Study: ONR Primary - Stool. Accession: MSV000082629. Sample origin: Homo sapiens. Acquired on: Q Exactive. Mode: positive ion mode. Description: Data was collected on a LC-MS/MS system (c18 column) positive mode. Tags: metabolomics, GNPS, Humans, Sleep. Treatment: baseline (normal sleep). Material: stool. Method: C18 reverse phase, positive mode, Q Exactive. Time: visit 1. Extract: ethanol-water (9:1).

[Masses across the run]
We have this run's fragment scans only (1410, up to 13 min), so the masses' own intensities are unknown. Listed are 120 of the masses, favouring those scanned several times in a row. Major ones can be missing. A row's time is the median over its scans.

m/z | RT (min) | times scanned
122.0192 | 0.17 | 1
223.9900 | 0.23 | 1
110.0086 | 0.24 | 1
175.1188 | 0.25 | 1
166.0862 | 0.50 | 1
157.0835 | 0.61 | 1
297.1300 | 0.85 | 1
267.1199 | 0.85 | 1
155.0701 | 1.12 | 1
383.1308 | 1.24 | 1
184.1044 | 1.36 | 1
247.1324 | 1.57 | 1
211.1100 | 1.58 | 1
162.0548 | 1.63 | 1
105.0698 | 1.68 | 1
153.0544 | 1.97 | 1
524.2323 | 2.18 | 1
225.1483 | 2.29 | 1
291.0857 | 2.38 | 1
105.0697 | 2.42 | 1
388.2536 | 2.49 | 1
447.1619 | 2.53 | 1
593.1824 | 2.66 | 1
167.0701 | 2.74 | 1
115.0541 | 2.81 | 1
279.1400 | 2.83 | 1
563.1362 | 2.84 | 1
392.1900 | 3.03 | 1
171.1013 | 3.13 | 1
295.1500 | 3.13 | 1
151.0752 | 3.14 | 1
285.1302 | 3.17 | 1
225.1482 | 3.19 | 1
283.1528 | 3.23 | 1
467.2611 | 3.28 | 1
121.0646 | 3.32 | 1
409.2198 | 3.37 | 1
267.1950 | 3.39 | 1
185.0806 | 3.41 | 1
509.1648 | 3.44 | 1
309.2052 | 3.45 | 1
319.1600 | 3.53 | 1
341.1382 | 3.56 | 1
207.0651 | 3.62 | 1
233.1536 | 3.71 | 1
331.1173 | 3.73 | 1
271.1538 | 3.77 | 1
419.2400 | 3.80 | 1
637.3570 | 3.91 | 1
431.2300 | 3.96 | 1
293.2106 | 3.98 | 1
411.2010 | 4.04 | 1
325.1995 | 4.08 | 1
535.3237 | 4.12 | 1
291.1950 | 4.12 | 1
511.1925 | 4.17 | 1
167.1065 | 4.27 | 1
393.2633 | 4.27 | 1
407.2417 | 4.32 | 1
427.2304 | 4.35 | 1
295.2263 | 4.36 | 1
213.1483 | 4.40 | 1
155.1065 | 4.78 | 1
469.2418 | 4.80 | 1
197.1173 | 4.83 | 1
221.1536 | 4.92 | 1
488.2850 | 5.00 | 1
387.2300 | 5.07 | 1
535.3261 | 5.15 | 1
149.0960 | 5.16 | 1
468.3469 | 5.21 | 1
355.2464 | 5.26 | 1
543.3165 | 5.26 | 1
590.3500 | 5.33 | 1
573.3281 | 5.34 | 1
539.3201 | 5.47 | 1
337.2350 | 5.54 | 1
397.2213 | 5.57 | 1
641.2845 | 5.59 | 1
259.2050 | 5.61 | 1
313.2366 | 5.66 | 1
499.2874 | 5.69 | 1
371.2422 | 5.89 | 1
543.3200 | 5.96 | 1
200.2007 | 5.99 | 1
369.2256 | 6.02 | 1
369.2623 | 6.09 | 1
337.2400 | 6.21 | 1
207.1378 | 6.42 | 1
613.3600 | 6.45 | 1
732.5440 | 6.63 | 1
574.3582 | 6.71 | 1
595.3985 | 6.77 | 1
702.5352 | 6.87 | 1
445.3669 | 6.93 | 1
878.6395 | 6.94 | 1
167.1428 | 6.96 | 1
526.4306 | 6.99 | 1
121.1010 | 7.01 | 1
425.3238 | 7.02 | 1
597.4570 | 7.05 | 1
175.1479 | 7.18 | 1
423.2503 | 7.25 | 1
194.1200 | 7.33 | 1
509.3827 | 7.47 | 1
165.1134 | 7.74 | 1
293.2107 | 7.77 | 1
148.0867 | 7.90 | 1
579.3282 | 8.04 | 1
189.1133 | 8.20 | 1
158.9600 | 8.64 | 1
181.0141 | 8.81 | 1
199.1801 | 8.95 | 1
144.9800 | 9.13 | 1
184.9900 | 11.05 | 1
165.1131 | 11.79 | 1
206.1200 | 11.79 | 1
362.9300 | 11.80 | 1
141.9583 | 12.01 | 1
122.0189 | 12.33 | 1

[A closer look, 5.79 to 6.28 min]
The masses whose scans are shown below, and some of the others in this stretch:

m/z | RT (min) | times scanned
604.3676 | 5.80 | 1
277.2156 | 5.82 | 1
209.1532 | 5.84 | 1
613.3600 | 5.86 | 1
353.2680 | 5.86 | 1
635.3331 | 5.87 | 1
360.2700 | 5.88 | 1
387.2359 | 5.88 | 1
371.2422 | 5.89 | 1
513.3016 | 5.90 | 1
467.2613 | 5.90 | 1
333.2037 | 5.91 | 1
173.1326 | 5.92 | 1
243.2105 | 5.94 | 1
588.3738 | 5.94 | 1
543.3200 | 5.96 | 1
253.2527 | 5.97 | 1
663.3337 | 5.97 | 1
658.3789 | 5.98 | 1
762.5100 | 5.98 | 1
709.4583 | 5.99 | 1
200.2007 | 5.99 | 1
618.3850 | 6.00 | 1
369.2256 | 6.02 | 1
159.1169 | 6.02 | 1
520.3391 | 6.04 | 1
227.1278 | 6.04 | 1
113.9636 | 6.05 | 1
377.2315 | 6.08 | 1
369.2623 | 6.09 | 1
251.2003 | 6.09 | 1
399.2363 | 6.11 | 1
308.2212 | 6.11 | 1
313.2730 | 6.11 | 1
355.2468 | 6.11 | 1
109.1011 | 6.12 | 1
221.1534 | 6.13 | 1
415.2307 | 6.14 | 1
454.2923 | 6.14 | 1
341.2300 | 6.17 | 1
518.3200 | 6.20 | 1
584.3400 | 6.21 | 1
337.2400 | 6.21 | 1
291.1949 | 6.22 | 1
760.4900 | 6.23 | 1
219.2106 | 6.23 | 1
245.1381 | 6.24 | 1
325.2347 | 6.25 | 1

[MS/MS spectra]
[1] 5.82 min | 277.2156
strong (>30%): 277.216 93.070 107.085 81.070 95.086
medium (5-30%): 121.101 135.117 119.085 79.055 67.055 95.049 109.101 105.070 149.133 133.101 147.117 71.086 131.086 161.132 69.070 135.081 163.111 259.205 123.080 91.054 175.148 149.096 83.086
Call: Ion formula C18H29O2+; adduct and structure open.
Fragment ions: 67.055 C5H7+; 69.070 C5H9+; 71.086 C5H11+; 79.055 C6H7+; 81.070 C6H9+; 83.086 C6H11+; 91.054 C7H7+; 93.070 C7H9+; 95.049 C6H7O+; 95.086 C7H11+; 105.070 C8H9+; 107.085 C8H11+; 109.101 C8H13+; 119.085 C9H11+; 121.101 C9H13+; 123.080 C8H11O+; 131.086 C10H11+; 133.101 C10H13+; 135.081 C9H11O+; 135.117 C10H15+; 147.117 C11H15+; 149.096 C10H13O+; 149.133 C11H17+; 161.132 C12H17+; 163.111 C11H15O+; 175.148 C13H19+; 259.205 C18H27O+ (H2O lost); 277.216 C18H29O2+ (precursor)

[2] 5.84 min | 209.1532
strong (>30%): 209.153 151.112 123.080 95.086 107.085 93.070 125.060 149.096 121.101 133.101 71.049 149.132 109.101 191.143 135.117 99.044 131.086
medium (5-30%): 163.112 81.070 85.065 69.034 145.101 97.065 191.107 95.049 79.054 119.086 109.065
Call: Ion formula C13H21O2+; adduct and structure open.
Fragment ions: 69.034 C4H5O+; 71.049 C4H7O+; 79.054 C6H7+; 81.070 C6H9+; 85.065 C5H9O+; 93.070 C7H9+; 95.049 C6H7O+; 95.086 C7H11+; 97.065 C6H9O+; 99.044 C5H7O2+; 107.085 C8H11+; 109.065 C7H9O+; 109.101 C8H13+; 119.086 C9H11+ (C4H10O2 lost); 121.101 C9H13+ (C4H8O2 lost); 123.080 C8H11O+ (C5H10O lost); 125.060 C7H9O2+ (C6H12 lost); 131.086 C10H11+; 133.101 C10H13+ (C3H8O2 lost); 135.117 C10H15+ (C3H6O2 lost); 145.101 C11H13+; 149.096 C10H13O+ (C3H8O lost); 149.132 C11H17+ (C2H4O2 lost); 151.112 C10H15O+ (C3H6O lost); 163.112 C11H15O+ (C2H6O lost); 191.143 C13H19O+ (H2O lost); 209.153 C13H21O2+ (precursor)

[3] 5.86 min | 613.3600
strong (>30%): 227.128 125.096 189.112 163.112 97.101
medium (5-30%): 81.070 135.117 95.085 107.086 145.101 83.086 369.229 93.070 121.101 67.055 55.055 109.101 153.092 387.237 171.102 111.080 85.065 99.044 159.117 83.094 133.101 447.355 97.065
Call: Ion C32H53O11+, likely [M+H]+ of C32H52O11; structure open.
Fragment ions: 55.055 C4H7+; 67.055 C5H7+; 81.070 C6H9+; 83.086 C6H11+; 85.065 C5H9O+; 93.070 C7H9+; 95.085 C7H11+; 97.065 C6H9O+; 97.101 C7H13+; 99.044 C5H7O2+; 107.086 C8H11+; 109.101 C8H13+; 111.080 C7H11O+; 121.101 C9H13+; 125.096 C8H13O+; 133.101 C10H13+; 135.117 C10H15+; 145.101 C11H13+; 153.092 C9H13O2+; 159.117 C12H15+; 163.112 C11H15O+; 171.102 C9H15O3+; 189.112 C9H17O4+; 227.128 C12H19O4+; 387.237 C20H35O7+

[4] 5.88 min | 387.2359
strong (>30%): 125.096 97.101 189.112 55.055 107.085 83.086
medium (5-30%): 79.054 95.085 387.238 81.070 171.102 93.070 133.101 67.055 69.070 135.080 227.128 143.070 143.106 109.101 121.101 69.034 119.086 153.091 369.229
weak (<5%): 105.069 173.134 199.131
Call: Ion formula C20H35O7+; adduct and structure open.
Fragment ions: 55.055 C4H7+; 67.055 C5H7+; 69.034 C4H5O+; 69.070 C5H9+; 79.054 C6H7+; 81.070 C6H9+; 83.086 C6H11+; 93.070 C7H9+; 95.085 C7H11+; 97.101 C7H13+; 105.069 C8H9+; 107.085 C8H11+; 109.101 C8H13+; 119.086 C9H11+; 121.101 C9H13+; 125.096 C8H13O+; 133.101 C10H13+; 135.080 C9H11O+; 143.070 C7H11O3+; 143.106 C8H15O2+; 153.091 C9H13O2+; 171.102 C9H15O3+; 189.112 C9H17O4+; 227.128 C12H19O4+; 387.238 C20H35O7+ (precursor)

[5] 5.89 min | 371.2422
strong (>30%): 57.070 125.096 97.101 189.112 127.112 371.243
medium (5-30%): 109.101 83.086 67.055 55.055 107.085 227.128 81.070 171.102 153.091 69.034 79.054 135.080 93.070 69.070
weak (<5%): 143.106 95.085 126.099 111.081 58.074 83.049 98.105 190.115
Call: Ion formula probably C20H35O6+.
Fragment ions: 55.055 C4H7+; 57.070 C4H9+; 67.055 C5H7+; 69.034 C4H5O+; 69.070 C5H9+; 79.054 C6H7+; 81.070 C6H9+; 83.086 C6H11+; 93.070 C7H9+; 97.101 C7H13+; 107.085 C8H11+; 109.101 C8H13+; 125.096 C8H13O+; 127.112 C8H15O+; 135.080 C9H11O+; 143.106 C8H15O2+; 153.091 C9H13O2+; 171.102 C9H15O3+; 189.112 C9H17O4+; 227.128 C12H19O4+; 371.243 C20H35O6+ (precursor)

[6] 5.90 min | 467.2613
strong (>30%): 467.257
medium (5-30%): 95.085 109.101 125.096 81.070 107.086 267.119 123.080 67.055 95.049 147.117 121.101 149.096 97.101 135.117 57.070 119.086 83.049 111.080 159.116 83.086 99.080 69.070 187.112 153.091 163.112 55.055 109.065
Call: Tentative formulas, best first: C29H39O3S+, score 0.09. Low-mass fragments fit 149.096 C10H13O+, 147.117 C11H15+, 135.117 C10H15+, 125.096 C8H13O+, 123.080 C8H11O+, 121.101 C9H13+, 119.086 C9H11+, 111.080 C7H11O+, 109.101 C8H13+, 109.065 C7H9O+, 107.086 C8H11+, 99.080 C6H11O+, 97.101 C7H13+, 95.085 C7H11+, 95.049 C6H7O+, 83.086 C6H11+, 83.049 C5H7O+, 81.070 C6H9+, 69.070 C5H9+, 67.055 C5H7+, 57.070 C4H9+, 55.055 C4H7+.

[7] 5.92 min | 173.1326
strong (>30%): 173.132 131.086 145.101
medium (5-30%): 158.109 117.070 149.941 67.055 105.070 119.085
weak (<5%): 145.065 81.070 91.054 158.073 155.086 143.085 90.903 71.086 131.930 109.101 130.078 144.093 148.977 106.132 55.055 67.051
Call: Ion formula C13H17+; adduct and structure open.
Ranked candidates: 1,1,6-Trimethyl-1,2-dihydronaphthalene, Cc1ccc2c(c1)C=CCC2(C)C as [M+H]+ 0.19; 4,6,7-trimethyl-1,2,3,4-tetrahydronaphthalen-1-ol, Cc1cc2c(cc1C)C(O)CCC2C as [M+H-H2O]+ 0.09; 2,2,4,7-tetramethyl-1,3-dihydroinden-1-ol, Cc1ccc(C)c2c1CC(C)(C)C2O as [M+H-H2O]+ 0.05; none of these 0.67
Fragment ions: 67.055 C5H7+; 81.070 C6H9+ (C7H8 lost); 91.054 C7H7+ (C6H10 lost); 105.070 C8H9+ (C5H8 lost); 117.070 C9H9+ (C4H8 lost); 119.085 C9H11+ (C4H6 lost); 131.086 C10H11+ (C3H6 lost); 143.085 C11H11+ (C2H6 lost); 145.101 C11H13+ (C2H4 lost); 158.109 C12H14+•; 173.132 C13H17+ (precursor)

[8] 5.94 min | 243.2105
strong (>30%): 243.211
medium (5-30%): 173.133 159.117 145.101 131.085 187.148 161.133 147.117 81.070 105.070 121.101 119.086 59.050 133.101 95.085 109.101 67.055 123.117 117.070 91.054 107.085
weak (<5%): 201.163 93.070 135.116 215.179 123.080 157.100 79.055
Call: Ion formula C18H27+; adduct and structure open.
Ranked candidates for C18H28O [M+H-H2O]+: CCC=CCC=CCC=CC=CC(O)CC=CCC (in silico) 0.04; CCC=CCC=CC=CC(O)CC=CCC=CCC (in silico) 0.03; CCC=CCC=CCC=CCC=CC=CC(O)CC (in silico) 0.03; none of these 0.90
Fragment ions: 67.055 C5H7+; 79.055 C6H7+; 81.070 C6H9+; 91.054 C7H7+; 93.070 C7H9+; 95.085 C7H11+; 105.070 C8H9+; 107.085 C8H11+; 109.101 C8H13+; 117.070 C9H9+; 119.086 C9H11+; 121.101 C9H13+; 123.117 C9H15+; 131.085 C10H11+; 133.101 C10H13+; 135.116 C10H15+; 145.101 C11H13+ (C7H14 lost); 147.117 C11H15+ (C7H12 lost); 157.100 C12H13+ (C6H14 lost); 159.117 C12H15+ (C6H12 lost); 161.133 C12H17+ (C6H10 lost); 173.133 C13H17+ (C5H10 lost); 187.148 C14H19+ (C4H8 lost); 201.163 C15H21+ (C3H6 lost); 215.179 C16H23+ (C2H4 lost); 243.211 C18H27+ (precursor)

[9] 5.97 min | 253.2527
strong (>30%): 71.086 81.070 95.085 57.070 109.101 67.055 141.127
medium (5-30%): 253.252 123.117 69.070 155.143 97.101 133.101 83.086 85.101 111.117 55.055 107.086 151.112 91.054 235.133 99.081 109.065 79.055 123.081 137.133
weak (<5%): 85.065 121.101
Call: Ion formula C17H33O+; adduct and structure open.
Fragment ions: 55.055 C4H7+; 57.070 C4H9+; 67.055 C5H7+; 69.070 C5H9+; 71.086 C5H11+; 79.055 C6H7+; 81.070 C6H9+; 83.086 C6H11+; 85.065 C5H9O+; 85.101 C6H13+; 95.085 C7H11+; 97.101 C7H13+; 99.081 C6H11O+; 107.086 C8H11+; 109.101 C8H13+; 111.117 C8H15+; 121.101 C9H13+; 123.117 C9H15+; 137.133 C10H17+; 141.127 C9H17O+; 155.143 C10H19O+ (C7H14 lost); 253.252 C17H33O+ (precursor)

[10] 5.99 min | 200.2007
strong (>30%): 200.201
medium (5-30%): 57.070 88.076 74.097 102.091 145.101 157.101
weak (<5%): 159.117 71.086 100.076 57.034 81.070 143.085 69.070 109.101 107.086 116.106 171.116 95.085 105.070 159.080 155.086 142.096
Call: Ion C12H26NO+, likely [M+H]+ of C12H25NO; structure open.
Ranked candidates for C12H25NO [M+H]+: Dodecanamide, CCCCCCCCCCCC(N)=O 0.38; N,N-Dimethyldecanamide, CCCCCCCCCC(=O)N(C)C 0.06; none of these 0.56
Fragment ions: 57.034 C3H5O+; 57.070 C4H9+; 69.070 C5H9+; 71.086 C5H11+; 74.097 C4H12N+; 81.070 C6H9+; 88.076 C4H10NO+; 95.085 C7H11+; 100.076 C5H10NO+; 102.091 C5H12NO+ (C7H14 lost); 107.086 C8H11+; 109.101 C8H13+; 116.106 C6H14NO+ (C6H12 lost); 200.201 C12H26NO+ (precursor)

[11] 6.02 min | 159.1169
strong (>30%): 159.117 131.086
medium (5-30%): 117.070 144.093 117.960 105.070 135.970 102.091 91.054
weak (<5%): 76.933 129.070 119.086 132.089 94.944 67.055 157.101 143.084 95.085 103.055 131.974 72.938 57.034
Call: Ion formula C12H15+; adduct and structure open.
Fragment ions: 67.055 C5H7+ (C7H8 lost); 91.054 C7H7+ (C5H8 lost); 105.070 C8H9+ (C4H6 lost); 117.070 C9H9+ (C3H6 lost); 119.086 C9H11+ (C3H4 lost); 129.070 C10H9+ (C2H6 lost); 131.086 C10H11+ (C2H4 lost); 144.093 C11H12+•; 159.117 C12H15+ (precursor)

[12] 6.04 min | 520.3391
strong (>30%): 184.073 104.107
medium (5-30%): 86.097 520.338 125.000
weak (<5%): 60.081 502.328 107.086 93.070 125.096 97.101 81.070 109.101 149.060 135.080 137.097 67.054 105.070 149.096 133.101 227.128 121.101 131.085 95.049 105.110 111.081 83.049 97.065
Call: Lipid: LPC 18:2 (C26H50NO7P, [M+H]+).
Fragment ions: 60.081 C3H10N+; 86.097 C5H12N+; 104.107 C5H14NO+; 125.000 C2H6O4P+; 184.073 C5H15NO4P+; 502.328 C26H49NO6P+ (H2O lost); 520.338 C26H51NO7P+ (precursor)

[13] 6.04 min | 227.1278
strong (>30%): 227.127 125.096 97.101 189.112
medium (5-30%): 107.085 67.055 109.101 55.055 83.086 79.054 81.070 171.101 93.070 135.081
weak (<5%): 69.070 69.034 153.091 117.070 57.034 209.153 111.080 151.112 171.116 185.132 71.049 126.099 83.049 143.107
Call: Ion formula C12H19O4+; adduct and structure open. May be an in-source fragment.
Fragment ions: 55.055 C4H7+; 57.034 C3H5O+; 67.055 C5H7+; 69.034 C4H5O+; 69.070 C5H9+; 79.054 C6H7+; 81.070 C6H9+; 83.086 C6H11+; 93.070 C7H9+; 97.101 C7H13+; 107.085 C8H11+; 109.101 C8H13+; 111.080 C7H11O+; 117.070 C9H9+; 125.096 C8H13O+; 135.081 C9H11O+ (C3H8O3 lost); 151.112 C10H15O+ (C2H4O3 lost); 153.091 C9H13O2+ (C3H6O2 lost); 171.101 C9H15O3+ (C3H4O lost); 189.112 C9H17O4+ (C3H2 lost); 227.127 C12H19O4+ (precursor)

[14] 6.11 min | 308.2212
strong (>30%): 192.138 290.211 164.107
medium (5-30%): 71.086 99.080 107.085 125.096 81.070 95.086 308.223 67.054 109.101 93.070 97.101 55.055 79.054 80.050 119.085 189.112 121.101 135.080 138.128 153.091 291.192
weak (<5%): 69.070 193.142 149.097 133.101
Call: Ion formula C18H30NO3+; adduct and structure open.
Fragment ions: 55.055 C4H7+; 67.054 C5H7+; 71.086 C5H11+; 79.054 C6H7+; 80.050 C5H6N+; 81.070 C6H9+; 93.070 C7H9+; 95.086 C7H11+; 97.101 C7H13+; 99.080 C6H11O+; 107.085 C8H11+; 109.101 C8H13+; 119.085 C9H11+; 121.101 C9H13+; 125.096 C8H13O+; 135.080 C9H11O+; 138.128 C9H16N+; 153.091 C9H13O2+; 164.107 C10H14NO+; 192.138 C12H18NO+; 290.211 C18H28NO2+ (H2O lost); 308.223 C18H30NO3+ (precursor)

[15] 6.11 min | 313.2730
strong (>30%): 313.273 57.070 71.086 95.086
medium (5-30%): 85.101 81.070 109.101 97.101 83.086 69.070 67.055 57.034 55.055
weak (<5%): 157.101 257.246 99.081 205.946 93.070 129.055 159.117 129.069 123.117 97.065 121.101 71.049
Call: Ion formula C19H37O3+; adduct and structure open. May be an in-source fragment.
Fragment ions: 55.055 C4H7+; 57.034 C3H5O+; 57.070 C4H9+; 67.055 C5H7+; 69.070 C5H9+; 71.049 C4H7O+; 71.086 C5H11+; 81.070 C6H9+; 83.086 C6H11+; 85.101 C6H13+; 93.070 C7H9+; 95.086 C7H11+; 97.065 C6H9O+; 97.101 C7H13+; 99.081 C6H11O+; 109.101 C8H13+; 121.101 C9H13+; 123.117 C9H15+; 129.055 C6H9O3+; 159.117 C12H15+; 313.273 C19H37O3+ (precursor)

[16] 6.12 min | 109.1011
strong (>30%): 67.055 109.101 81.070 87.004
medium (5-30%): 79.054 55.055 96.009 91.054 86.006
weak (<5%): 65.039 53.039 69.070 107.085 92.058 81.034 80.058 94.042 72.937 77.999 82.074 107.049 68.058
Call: Ion formula C8H13+; adduct and structure open.
Fragment ions: 55.055 C4H7+ (C4H6 lost); 65.039 C5H5+ (C3H8 lost); 67.055 C5H7+ (C3H6 lost); 79.054 C6H7+ (C2H6 lost); 81.070 C6H9+ (C2H4 lost); 109.101 C8H13+ (precursor)

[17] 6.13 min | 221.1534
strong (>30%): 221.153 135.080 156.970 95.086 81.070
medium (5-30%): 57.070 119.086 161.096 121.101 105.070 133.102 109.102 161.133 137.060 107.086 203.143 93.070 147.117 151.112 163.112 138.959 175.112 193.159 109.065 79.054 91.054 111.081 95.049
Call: Ion formula C14H21O2+; adduct and structure open.
Fragment ions: 57.070 C4H9+; 79.054 C6H7+; 81.070 C6H9+; 91.054 C7H7+; 93.070 C7H9+; 95.049 C6H7O+; 95.086 C7H11+; 105.070 C8H9+; 107.086 C8H11+; 109.065 C7H9O+; 109.102 C8H13+; 111.081 C7H11O+; 119.086 C9H11+; 121.101 C9H13+; 133.102 C10H13+ (C4H8O2 lost); 135.080 C9H11O+ (C5H10O lost); 137.060 C8H9O2+ (C6H12 lost); 147.117 C11H15+ (C3H6O2 lost); 151.112 C10H15O+ (C4H6O lost); 161.096 C11H13O+ (C3H8O lost); 161.133 C12H17+ (C2H4O2 lost); 163.112 C11H15O+ (C3H6O lost); 175.112 C12H15O+ (C2H6O lost); 193.159 C13H21O+ (CO lost); 203.143 C14H19O+ (H2O lost); 221.153 C14H21O2+ (precursor)

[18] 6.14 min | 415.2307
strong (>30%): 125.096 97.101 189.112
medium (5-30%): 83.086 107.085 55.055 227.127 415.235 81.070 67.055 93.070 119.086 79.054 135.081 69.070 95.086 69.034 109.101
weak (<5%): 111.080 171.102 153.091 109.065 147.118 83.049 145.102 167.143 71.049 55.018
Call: Ion formula C21H35O8+; adduct and structure open.
Fragment ions: 55.055 C4H7+; 67.055 C5H7+; 69.034 C4H5O+; 69.070 C5H9+; 79.054 C6H7+; 81.070 C6H9+; 83.086 C6H11+; 93.070 C7H9+; 95.086 C7H11+; 97.101 C7H13+; 107.085 C8H11+; 109.101 C8H13+; 111.080 C7H11O+; 119.086 C9H11+; 125.096 C8H13O+; 135.081 C9H11O+; 153.091 C9H13O2+; 171.102 C9H15O3+; 189.112 C9H17O4+; 227.127 C12H19O4+; 415.235 C21H35O8+ (precursor)

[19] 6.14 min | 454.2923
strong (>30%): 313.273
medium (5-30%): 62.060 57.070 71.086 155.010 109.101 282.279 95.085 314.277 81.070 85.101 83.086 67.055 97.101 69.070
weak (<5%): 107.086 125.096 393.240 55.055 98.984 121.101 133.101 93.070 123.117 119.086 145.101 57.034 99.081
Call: [M+H]+ of LPE 16:0, C21H44NO7P (rule-based lipid annotation).
Fragment ions: 57.070 C4H9+; 62.060 C2H8NO+; 67.055 C5H7+; 69.070 C5H9+; 71.086 C5H11+; 81.070 C6H9+; 83.086 C6H11+; 85.101 C6H13+; 95.085 C7H11+; 97.101 C7H13+; 107.086 C8H11+; 109.101 C8H13+; 125.096 C8H13O+; 155.010 C3H8O5P+; 282.279 C18H36NO+; 313.273 C19H37O3+; 393.240 C19H38O6P+ (C2H7NO lost)

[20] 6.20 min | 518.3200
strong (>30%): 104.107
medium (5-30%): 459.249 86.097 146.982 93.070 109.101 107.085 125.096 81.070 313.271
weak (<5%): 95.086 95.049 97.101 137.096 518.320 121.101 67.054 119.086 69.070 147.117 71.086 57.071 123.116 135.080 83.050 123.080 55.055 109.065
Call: C24H50NO7P, [M+Na]+: LPC 16:0 or an isomer (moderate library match).
Fragment ions: 57.071 C4H9+; 67.054 C5H7+; 69.070 C5H9+; 71.086 C5H11+; 81.070 C6H9+; 86.097 C5H12N+; 93.070 C7H9+; 95.086 C7H11+; 97.101 C7H13+; 104.107 C5H14NO+; 107.085 C8H11+; 109.101 C8H13+; 119.086 C9H11+; 121.101 C9H13+; 123.116 C9H15+; 146.982 C2H5NaO4P+; 459.249 C21H41NaO7P+ (C3H9N lost); 518.320 C24H50NNaO7P+ (precursor)

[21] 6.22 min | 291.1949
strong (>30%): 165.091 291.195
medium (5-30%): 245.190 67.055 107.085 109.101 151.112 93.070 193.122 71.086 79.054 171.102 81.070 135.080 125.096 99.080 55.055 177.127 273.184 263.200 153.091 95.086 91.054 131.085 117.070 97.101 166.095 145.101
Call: Ion formula C18H27O3+; adduct and structure open.
Fragment ions: 55.055 C4H7+; 67.055 C5H7+; 71.086 C5H11+; 79.054 C6H7+; 81.070 C6H9+; 91.054 C7H7+; 93.070 C7H9+; 95.086 C7H11+; 97.101 C7H13+; 99.080 C6H11O+; 107.085 C8H11+; 109.101 C8H13+; 117.070 C9H9+; 125.096 C8H13O+; 131.085 C10H11+; 135.080 C9H11O+; 145.101 C11H13+; 151.112 C10H15O+; 153.091 C9H13O2+; 165.091 C10H13O2+; 171.102 C9H15O3+; 177.127 C12H17O+; 193.122 C12H17O2+ (C6H10O lost); 245.190 C17H25O+ (CH2O2 lost); 263.200 C17H27O2+ (CO lost); 273.184 C18H25O2+ (H2O lost); 291.195 C18H27O3+ (precursor)

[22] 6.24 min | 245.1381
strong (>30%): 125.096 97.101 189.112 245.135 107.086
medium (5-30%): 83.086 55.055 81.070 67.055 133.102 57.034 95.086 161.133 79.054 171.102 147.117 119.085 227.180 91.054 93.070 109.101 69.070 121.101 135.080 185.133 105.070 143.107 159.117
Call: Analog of Diethyl 2-methyl-3-oxosuccinate (CCOC(=O)C(=O)C(C)C(=O)OCC); mass difference +42.0470, +C3H6. Formula C12H20O5, [M+H]+. Treat the relationship as a lead only.
Fragment ions: 55.055 C4H7+; 57.034 C3H5O+; 67.055 C5H7+; 69.070 C5H9+; 79.054 C6H7+; 81.070 C6H9+; 83.086 C6H11+; 93.070 C7H9+; 97.101 C7H13+; 107.086 C8H11+; 109.101 C8H13+; 121.101 C9H13+; 125.096 C8H13O+; 135.080 C9H11O+; 171.102 C9H15O3+ (C3H6O2 lost); 189.112 C9H17O4+ (C3H4O lost)

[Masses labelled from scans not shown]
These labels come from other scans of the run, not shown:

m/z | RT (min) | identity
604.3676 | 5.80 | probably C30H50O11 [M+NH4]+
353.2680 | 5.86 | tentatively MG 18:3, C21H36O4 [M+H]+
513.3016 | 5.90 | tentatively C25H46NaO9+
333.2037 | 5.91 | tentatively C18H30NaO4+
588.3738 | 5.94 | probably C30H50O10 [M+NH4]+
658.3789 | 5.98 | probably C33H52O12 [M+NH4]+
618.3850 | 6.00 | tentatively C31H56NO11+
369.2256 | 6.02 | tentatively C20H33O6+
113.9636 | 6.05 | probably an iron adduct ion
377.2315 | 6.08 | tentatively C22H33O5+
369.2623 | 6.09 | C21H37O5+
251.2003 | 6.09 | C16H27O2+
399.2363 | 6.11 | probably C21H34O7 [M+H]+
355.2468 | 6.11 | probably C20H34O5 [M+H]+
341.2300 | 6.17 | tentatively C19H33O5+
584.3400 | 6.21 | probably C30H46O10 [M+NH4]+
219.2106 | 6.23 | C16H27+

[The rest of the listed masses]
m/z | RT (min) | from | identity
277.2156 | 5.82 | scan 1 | C18H29O2+
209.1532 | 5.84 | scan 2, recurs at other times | C13H21O2+ (perhaps background, or a peak's tail)
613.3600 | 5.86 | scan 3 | probably C32H52O11 [M+H]+
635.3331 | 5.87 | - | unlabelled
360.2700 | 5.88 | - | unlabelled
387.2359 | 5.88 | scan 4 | C20H35O7+
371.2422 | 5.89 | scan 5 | tentatively C20H35O6+
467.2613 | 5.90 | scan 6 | unlabelled
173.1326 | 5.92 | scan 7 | C13H17+
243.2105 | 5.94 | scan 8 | C18H27+
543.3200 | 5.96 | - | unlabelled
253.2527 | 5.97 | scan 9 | C17H33O+
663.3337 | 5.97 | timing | probably [M+Na]+ of the molecule that gives 658.3789 (C33H52O12)
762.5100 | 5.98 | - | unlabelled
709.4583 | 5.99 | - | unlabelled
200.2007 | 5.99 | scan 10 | probably C12H25NO [M+H]+
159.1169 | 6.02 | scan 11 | C12H15+
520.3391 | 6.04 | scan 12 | LPC 18:2, C26H50NO7P [M+H]+
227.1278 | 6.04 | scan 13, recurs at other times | C12H19O4+ (perhaps background, or a peak's tail)
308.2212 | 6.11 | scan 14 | C18H30NO3+
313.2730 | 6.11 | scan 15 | C19H37O3+
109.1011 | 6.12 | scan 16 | C8H13+
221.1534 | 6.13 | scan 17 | C14H21O2+
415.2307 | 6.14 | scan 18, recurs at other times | C21H35O8+ (perhaps background, or a peak's tail)
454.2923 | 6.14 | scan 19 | LPE 16:0, C21H44NO7P [M+H]+
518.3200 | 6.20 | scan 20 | tentatively LPC 16:0 or an isomer, C24H50NO7P [M+Na]+
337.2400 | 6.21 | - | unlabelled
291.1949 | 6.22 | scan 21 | C18H27O3+
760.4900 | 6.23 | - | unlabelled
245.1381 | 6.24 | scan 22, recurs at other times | probably C12H20O5 [M+H]+ (perhaps background, or a peak's tail)
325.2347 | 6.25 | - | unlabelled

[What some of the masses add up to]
- At 5.98 min, 2 masses probably come from one molecule, C33H52O12: 658.3789 [M+NH4]+ and 663.3337 [M+Na]+.